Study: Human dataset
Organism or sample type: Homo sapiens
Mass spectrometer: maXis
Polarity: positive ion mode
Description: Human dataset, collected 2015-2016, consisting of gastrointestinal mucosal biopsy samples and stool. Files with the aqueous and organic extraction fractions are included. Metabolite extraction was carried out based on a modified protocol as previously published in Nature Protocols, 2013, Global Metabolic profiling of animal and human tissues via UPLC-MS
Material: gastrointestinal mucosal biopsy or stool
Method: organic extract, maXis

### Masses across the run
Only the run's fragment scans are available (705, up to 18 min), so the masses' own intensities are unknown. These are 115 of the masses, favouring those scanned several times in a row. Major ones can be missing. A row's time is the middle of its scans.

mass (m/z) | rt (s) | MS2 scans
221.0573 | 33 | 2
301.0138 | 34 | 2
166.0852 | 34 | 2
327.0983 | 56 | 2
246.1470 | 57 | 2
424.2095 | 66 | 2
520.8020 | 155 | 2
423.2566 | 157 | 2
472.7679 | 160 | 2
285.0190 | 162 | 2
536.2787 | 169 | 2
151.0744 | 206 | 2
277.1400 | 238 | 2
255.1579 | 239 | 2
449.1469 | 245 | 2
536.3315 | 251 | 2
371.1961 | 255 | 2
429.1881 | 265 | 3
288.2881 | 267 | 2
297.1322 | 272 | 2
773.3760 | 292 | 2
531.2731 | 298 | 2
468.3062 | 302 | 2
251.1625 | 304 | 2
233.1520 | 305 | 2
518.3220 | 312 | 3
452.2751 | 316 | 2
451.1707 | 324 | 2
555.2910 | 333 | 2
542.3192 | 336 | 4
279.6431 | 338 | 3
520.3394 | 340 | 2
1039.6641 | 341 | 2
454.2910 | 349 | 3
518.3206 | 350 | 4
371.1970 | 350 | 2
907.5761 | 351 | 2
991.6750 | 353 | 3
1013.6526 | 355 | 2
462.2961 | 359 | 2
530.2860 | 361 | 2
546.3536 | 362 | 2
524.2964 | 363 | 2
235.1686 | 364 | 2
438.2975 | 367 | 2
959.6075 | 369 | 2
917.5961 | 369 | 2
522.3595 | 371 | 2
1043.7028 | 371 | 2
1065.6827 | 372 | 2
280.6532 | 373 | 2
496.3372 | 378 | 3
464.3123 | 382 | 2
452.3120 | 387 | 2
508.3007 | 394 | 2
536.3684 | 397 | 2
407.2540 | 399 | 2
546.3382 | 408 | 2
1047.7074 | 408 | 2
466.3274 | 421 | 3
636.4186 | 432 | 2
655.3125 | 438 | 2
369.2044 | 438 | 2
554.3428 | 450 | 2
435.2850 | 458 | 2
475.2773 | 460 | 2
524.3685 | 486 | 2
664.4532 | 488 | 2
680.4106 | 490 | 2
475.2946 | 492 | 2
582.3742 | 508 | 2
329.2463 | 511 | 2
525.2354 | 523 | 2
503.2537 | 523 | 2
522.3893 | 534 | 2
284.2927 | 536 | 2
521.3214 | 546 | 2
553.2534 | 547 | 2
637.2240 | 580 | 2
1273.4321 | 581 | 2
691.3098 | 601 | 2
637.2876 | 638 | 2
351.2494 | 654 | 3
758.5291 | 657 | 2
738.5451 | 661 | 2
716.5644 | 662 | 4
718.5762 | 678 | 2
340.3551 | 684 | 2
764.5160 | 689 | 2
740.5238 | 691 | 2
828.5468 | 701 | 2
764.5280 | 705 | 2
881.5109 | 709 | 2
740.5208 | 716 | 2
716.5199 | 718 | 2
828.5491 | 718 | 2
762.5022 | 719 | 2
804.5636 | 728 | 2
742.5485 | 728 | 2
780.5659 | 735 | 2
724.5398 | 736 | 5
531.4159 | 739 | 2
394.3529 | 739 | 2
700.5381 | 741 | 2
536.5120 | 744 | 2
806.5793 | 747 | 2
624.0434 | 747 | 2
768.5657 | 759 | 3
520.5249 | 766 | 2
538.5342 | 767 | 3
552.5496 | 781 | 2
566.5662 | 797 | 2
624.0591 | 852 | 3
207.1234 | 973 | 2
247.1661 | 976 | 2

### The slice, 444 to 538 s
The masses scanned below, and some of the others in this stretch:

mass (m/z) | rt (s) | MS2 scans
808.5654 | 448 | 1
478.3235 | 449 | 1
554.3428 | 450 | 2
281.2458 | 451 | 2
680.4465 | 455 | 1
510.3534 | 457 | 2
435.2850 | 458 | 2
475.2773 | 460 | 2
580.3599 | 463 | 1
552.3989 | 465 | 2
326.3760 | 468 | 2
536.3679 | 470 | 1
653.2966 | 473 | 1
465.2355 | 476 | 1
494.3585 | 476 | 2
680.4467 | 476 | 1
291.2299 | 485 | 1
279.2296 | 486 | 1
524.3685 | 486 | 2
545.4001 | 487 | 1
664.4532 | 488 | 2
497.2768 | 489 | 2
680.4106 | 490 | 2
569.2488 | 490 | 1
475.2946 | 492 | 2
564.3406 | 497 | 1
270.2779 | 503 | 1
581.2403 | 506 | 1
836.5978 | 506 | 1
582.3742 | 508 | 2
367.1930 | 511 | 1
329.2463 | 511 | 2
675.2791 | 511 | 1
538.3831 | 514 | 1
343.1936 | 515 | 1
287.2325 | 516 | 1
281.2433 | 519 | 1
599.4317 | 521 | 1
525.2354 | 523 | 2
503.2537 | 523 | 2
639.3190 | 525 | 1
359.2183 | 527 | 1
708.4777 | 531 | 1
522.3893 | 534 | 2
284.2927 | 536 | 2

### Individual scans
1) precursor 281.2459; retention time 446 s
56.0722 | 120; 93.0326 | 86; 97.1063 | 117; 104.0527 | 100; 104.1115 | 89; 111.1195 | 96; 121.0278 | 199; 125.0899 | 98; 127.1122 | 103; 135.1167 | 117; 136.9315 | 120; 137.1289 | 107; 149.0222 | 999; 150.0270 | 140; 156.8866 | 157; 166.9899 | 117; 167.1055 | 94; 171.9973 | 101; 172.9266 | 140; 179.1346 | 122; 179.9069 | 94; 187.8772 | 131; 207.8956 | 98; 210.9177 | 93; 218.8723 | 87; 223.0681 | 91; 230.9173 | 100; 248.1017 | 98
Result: Best ion formula, uncertain: C18H33O2+. A better scan would help confirm this. Much of the strong signal is not assigned to this ion.

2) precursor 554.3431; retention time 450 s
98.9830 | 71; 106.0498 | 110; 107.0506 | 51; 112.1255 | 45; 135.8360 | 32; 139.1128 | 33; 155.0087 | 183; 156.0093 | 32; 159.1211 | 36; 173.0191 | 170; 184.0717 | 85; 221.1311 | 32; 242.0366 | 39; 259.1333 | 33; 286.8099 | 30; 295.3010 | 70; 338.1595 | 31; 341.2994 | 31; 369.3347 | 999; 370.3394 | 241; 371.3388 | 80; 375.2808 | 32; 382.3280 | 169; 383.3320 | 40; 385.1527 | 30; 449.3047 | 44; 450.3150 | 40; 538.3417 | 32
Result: Likely the lipid LPS 20:0 (C26H52NO9P, [M+H]+).
Assigned peaks:
  98.9830 = H4O4P+
  106.0498 = C3H8NO3+
  155.0087 = C3H8O5P+
  173.0191 = C3H10O6P+
  184.0717 = C5H15NO4P+
  369.3347 = C23H45O3+ (C3H8NO6P lost)
  382.3280 = C23H44NO3+ (C3H9O6P lost)

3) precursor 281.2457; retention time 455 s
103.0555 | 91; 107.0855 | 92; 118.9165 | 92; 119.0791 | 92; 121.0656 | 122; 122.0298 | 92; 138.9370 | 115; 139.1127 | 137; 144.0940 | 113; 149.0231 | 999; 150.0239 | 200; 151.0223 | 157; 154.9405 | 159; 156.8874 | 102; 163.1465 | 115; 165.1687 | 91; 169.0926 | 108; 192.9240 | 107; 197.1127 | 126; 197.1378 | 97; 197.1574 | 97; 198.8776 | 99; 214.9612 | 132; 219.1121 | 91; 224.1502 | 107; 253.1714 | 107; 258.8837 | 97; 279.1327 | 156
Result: Best ion formula, uncertain: C18H33O2+. A better scan would help confirm this. Much of the strong signal is not assigned to this ion.

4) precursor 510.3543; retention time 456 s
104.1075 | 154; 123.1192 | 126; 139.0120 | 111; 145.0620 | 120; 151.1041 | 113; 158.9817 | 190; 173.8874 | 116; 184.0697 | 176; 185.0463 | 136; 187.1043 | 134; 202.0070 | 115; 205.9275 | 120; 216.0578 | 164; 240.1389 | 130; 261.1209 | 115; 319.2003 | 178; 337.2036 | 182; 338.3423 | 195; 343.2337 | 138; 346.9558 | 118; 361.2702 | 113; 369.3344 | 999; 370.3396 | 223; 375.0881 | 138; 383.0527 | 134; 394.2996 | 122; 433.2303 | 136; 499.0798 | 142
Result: Best ion formula, uncertain: C25H53NO7P+.

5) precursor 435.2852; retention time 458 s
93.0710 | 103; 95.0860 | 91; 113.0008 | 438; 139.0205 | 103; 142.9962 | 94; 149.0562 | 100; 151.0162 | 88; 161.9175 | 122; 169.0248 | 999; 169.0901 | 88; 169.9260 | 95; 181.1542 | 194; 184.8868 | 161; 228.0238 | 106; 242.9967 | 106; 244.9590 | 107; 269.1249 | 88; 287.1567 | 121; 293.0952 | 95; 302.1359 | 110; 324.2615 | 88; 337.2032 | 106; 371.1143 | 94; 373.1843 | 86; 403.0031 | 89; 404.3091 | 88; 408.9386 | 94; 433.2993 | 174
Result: Best ion formula, uncertain: C22H44O6P+. A better scan would help confirm this.

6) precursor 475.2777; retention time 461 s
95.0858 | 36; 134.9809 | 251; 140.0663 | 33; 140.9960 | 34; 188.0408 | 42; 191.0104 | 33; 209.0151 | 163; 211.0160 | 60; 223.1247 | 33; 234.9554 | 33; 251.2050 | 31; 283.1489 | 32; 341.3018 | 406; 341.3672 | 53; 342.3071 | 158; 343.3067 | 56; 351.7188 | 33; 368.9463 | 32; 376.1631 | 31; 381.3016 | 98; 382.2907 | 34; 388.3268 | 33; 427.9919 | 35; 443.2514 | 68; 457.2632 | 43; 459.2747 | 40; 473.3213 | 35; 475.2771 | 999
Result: Likely formula C22H45O7P ([M+Na]+, ion C22H45NaO7P+). Class: Glycerophospholipids.
Assigned peaks:
  95.0858 = C7H11+
  134.9809 = CH5NaO4P+
  341.3018 = C21H41O3+ (CH4NaO4P lost)
  443.2514 = C21H41NaO6P+ (CH4O lost)
  475.2771 = C22H45NaO7P+ (precursor)
Possible structures for C22H45O7P [M+Na]+ (probability):
  CCCCCCCCCCCCCCCCCC(=O)OCC(O)COP(=O)(O)OC, p=0.44
  (2-methoxy-3-phosphonooxypropyl) octadecanoate, CCCCCCCCCCCCCCCCCC(=O)OCC(COP(=O)(O)O)OC, p=0.03
  not listed, p=0.53

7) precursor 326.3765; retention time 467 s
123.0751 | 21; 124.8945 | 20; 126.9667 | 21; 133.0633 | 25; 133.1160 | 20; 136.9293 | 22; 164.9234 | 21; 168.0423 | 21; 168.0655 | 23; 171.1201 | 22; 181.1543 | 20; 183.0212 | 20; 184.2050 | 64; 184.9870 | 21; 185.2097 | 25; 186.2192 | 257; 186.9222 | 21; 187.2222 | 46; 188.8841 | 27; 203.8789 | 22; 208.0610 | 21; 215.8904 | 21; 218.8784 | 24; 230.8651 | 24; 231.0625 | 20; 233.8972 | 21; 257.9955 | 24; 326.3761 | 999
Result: Best ion formula, uncertain: C22H48N+.

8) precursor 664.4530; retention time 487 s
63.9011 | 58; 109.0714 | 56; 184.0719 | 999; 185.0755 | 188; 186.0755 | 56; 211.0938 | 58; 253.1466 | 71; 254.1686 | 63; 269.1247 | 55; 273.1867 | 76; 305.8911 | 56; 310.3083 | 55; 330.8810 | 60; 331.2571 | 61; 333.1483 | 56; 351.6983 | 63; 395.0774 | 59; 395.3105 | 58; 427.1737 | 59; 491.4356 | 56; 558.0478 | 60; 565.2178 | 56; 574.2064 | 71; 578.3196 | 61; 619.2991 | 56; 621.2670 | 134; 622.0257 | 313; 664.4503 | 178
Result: Best ion formula, uncertain: C34H67NO9P+. Class: Glycerophospholipids.
Assigned peaks:
  184.0719 = C5H15NO4P+
  310.3083 = C20H40NO+
  664.4503 = C34H67NO9P+ (precursor)

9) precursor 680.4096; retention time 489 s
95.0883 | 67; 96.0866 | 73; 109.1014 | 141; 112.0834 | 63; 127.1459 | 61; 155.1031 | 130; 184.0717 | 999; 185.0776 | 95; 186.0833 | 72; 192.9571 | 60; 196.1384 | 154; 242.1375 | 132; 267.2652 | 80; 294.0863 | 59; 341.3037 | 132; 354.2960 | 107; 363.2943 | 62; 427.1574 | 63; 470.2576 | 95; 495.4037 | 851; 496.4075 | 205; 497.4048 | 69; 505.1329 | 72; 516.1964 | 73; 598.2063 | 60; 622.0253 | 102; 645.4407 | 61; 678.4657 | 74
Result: A weak lead: PS 27:1;O, C33H62NO11P, [M+H]+.
Assigned peaks:
  109.1014 = C8H13+
  184.0717 = C5H15NO4P+
  242.1375 = C12H20NO4+
  294.0863 = C14H17NO4P+
  341.3037 = C21H41O3+
  495.4037 = C30H55O5+ (C3H8NO6P lost)

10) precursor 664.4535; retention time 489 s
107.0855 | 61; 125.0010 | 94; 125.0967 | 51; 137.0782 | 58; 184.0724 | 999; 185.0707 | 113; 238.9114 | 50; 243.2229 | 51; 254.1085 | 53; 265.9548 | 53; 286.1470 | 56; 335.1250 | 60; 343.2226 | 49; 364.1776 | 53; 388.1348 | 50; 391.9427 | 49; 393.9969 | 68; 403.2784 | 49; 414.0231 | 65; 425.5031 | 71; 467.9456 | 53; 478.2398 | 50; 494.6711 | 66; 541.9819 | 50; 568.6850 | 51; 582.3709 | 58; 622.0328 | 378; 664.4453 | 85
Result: Best ion formula, uncertain: C34H67NO9P+. Class: Glycerophospholipids.
Assigned peaks:
  107.0855 = C8H11+
  184.0724 = C5H15NO4P+
  343.2226 = C15H36O6P+
  582.3709 = C28H57NO9P+ (C6H10 lost)
  664.4453 = C34H67NO9P+ (precursor)

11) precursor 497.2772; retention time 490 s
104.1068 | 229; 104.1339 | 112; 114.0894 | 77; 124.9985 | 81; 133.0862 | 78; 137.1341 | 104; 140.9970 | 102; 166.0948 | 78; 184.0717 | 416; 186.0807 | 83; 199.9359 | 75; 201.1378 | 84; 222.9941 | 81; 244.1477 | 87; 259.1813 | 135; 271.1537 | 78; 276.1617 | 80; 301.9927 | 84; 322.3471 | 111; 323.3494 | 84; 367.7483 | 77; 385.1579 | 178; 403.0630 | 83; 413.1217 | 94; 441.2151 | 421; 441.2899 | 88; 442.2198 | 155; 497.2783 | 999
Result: Neutral losses: C4H8 to 441.2151. Low-mass fragments fit 104.1068 C5H14NO+.

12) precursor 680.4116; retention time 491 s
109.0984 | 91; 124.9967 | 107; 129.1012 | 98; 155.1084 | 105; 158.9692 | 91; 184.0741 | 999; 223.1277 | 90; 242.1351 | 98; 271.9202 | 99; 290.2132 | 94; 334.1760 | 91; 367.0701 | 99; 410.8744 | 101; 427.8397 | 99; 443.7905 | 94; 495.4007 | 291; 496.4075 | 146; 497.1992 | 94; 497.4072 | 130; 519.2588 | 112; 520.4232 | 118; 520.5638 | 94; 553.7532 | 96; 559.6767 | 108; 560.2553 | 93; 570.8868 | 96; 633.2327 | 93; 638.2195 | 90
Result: A weak lead: PS 27:1;O, C33H62NO11P, [M+H]+. A better scan would help confirm this.
Assigned peaks:
  334.1760 = C15H29NO5P+
  495.4007 = C30H55O5+ (C3H8NO6P lost)
  496.4075 = C26H59NO5P+ (C7H4O6 lost)
  497.4072 = C30H58O3P+ (C3H5NO8 lost)
  519.2588 = C24H42NO9P+•

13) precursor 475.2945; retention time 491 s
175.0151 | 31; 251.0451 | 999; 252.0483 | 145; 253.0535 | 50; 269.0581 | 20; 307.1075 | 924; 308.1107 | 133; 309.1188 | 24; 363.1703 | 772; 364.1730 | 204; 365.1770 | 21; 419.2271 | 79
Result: Likely formula C28H43O4P ([M+H]+, ion C28H44O4P+). Class: Organic phosphoric acids and derivatives.
Assigned peaks:
  251.0451 = C12H12O4P+
  307.1075 = C16H20O4P+ (C12H24 lost)
  363.1703 = C20H28O4P+ (C8H16 lost)

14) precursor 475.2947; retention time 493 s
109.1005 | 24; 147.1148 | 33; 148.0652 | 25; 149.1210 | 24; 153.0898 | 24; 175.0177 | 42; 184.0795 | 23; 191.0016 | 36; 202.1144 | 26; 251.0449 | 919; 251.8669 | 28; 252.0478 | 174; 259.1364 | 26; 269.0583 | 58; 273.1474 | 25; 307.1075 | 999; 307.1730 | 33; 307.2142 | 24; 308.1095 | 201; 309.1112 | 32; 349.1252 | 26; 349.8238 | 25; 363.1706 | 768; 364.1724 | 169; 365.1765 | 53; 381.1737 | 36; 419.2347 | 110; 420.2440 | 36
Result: Likely formula C28H43O4P ([M+H]+, ion C28H44O4P+). Class: Organic phosphoric acids and derivatives.
Assigned peaks:
  251.0449 = C12H12O4P+
  307.1075 = C16H20O4P+ (C12H24 lost)
  363.1706 = C20H28O4P+ (C8H16 lost)

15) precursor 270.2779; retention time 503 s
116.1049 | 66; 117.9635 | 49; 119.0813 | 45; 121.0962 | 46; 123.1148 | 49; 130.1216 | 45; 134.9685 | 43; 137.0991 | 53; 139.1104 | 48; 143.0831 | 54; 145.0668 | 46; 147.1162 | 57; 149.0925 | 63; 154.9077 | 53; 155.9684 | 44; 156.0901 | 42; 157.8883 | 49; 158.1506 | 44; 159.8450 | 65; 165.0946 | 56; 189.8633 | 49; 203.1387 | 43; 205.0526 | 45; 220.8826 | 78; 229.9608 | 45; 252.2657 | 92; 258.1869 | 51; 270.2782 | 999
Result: Best ion formula, uncertain: C17H36NO+.

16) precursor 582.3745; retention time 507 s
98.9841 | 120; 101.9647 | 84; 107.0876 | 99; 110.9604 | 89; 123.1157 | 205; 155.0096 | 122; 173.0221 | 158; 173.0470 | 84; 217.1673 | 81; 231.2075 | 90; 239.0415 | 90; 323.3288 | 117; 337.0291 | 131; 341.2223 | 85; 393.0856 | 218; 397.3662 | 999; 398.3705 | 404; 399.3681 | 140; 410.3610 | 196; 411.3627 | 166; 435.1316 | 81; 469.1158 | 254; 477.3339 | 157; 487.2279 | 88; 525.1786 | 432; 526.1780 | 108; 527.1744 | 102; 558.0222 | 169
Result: Likely the lipid LPS 22:0 (C28H56NO9P, [M+H]+).

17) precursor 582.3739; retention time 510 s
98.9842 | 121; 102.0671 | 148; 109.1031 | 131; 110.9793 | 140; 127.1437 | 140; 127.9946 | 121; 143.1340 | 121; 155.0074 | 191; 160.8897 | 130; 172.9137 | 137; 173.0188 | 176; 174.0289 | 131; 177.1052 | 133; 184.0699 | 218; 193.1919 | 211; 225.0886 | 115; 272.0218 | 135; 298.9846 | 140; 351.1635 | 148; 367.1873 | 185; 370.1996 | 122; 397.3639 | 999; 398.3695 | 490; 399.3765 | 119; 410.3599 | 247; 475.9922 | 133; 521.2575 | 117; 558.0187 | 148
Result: Best ion formula, uncertain: C28H57NO9P+. A better scan would help confirm this.

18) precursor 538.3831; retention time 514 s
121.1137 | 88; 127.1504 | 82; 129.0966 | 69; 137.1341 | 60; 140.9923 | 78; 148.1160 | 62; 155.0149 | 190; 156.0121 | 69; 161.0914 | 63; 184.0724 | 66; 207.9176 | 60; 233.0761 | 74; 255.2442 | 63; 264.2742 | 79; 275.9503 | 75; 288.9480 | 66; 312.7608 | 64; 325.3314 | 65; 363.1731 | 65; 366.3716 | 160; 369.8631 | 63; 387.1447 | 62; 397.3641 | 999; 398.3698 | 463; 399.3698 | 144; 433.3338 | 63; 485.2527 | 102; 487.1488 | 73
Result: Best ion formula, uncertain: C27H57NO7P+. Class: Glycerophospholipids.
Assigned peaks:
  184.0724 = C5H15NO4P+
  233.0761 = C6H18O7P+
  366.3716 = C24H48NO+ (C3H9O6P lost)
  397.3641 = C25H49O3+ (C2H8NO4P lost)

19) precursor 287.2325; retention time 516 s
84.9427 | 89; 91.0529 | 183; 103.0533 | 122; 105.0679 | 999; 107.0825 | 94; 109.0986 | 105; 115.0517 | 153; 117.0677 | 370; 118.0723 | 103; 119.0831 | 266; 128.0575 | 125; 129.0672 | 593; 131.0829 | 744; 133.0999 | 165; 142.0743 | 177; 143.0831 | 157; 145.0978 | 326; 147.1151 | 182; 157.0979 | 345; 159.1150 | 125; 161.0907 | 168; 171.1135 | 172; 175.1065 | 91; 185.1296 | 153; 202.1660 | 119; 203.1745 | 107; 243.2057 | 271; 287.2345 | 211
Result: Low-mass fragments fit 161.0907 C6H13N2O3+.

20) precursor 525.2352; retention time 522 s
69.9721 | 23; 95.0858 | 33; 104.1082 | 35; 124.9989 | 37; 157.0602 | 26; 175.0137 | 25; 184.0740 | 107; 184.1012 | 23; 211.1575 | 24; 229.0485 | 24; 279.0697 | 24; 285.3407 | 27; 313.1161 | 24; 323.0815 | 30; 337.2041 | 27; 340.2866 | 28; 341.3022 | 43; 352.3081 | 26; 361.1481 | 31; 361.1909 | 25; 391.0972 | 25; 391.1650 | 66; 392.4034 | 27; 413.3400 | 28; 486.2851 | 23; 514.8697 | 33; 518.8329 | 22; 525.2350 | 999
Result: Low-mass fragments fit 157.0602 C6H9N2O3+, 95.0858 C7H11+.

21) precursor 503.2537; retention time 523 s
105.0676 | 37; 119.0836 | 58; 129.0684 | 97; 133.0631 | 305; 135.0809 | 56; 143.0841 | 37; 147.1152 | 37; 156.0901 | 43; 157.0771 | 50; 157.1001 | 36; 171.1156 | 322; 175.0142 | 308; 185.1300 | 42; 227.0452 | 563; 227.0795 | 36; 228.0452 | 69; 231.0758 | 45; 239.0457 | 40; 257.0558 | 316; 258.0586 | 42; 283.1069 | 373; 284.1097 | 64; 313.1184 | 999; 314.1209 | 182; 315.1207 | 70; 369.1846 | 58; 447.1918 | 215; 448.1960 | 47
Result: Best ion formula, uncertain: C28H40O6P+.
Assigned peaks:
  129.0684 = C10H9+
  133.0631 = C9H9O+
  171.1156 = C13H15+
  175.0142 = C6H8O4P+
  227.0452 = C10H12O4P+
  231.0758 = C10H16O4P+
  257.0558 = C11H14O5P+
  283.1069 = C14H20O4P+
  313.1184 = C15H22O5P+ (C13H18O lost)
  369.1846 = C26H25O2+
  447.1918 = C24H32O6P+ (C4H8 lost)

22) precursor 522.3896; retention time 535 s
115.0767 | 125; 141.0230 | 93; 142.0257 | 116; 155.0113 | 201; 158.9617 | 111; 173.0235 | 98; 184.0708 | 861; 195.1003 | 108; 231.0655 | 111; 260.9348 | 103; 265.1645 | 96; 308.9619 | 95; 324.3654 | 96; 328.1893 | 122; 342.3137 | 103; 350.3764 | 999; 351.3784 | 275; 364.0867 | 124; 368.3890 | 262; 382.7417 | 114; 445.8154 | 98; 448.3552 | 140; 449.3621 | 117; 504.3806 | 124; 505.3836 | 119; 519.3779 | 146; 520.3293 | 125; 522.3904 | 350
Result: Best ion formula, uncertain: C27H57NO6P+.

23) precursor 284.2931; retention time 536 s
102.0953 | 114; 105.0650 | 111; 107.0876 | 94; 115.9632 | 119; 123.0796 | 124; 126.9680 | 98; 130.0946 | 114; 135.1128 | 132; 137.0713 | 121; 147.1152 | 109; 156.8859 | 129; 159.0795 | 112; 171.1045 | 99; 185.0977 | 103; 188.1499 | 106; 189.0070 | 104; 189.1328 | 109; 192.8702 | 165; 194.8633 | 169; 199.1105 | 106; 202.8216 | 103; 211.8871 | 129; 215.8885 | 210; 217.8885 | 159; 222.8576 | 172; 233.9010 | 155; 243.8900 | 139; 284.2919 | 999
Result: Best ion formula, uncertain: C18H38NO+. Much of the strong signal is not assigned to this ion.

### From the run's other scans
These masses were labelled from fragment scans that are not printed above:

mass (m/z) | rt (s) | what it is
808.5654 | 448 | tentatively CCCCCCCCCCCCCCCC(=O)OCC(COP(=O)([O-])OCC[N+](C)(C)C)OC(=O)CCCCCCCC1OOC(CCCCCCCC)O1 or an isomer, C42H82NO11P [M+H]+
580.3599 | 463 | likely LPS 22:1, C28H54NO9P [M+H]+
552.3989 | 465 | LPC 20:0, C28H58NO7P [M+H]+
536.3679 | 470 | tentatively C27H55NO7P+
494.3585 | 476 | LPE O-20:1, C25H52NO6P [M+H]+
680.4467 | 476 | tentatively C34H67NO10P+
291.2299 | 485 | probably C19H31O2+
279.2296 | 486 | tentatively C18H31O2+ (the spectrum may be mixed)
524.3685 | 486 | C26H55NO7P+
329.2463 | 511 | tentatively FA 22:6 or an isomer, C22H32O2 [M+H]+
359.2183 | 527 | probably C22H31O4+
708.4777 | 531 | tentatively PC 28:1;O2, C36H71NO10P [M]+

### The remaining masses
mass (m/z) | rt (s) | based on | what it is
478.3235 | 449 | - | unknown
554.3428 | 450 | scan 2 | likely LPS 20:0, C26H52NO9P [M+H]+
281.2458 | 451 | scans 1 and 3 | tentatively C18H33O2+ (the spectrum may be mixed)
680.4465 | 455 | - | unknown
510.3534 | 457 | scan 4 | tentatively C25H53NO7P+
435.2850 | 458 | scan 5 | tentatively C22H44O6P+
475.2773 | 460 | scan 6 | probably C22H45O7P [M+Na]+
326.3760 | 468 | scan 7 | tentatively C22H48N+
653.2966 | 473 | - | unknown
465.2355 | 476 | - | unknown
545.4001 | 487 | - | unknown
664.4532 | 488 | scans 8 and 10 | tentatively C34H67NO9P+
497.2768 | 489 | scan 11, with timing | probably [M+Na]+ of the molecule that gives 475.2946 (C28H43O4P)
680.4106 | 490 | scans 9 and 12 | tentatively PS 27:1;O, C33H62NO11P [M+H]+
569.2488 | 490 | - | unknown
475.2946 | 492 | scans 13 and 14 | probably C28H43O4P [M+H]+
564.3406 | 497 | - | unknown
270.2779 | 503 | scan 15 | tentatively C17H36NO+
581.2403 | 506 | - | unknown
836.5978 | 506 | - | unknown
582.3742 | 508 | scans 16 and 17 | likely LPS 22:0, C28H56NO9P [M+H]+
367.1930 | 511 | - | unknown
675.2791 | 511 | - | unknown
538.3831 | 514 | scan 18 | tentatively C27H57NO7P+
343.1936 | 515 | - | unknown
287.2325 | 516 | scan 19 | unknown
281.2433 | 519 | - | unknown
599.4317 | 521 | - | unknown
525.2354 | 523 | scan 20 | unknown
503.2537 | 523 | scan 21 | tentatively C28H40O6P+
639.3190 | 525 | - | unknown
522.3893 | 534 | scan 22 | tentatively C27H57NO6P+
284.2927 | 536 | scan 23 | tentatively C18H38NO+ (the spectrum may be mixed)

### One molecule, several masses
- At 492 s, 2 masses probably come from one molecule, C28H43O4P: 475.2946 [M+H]+ and 497.2768 [M+Na]+.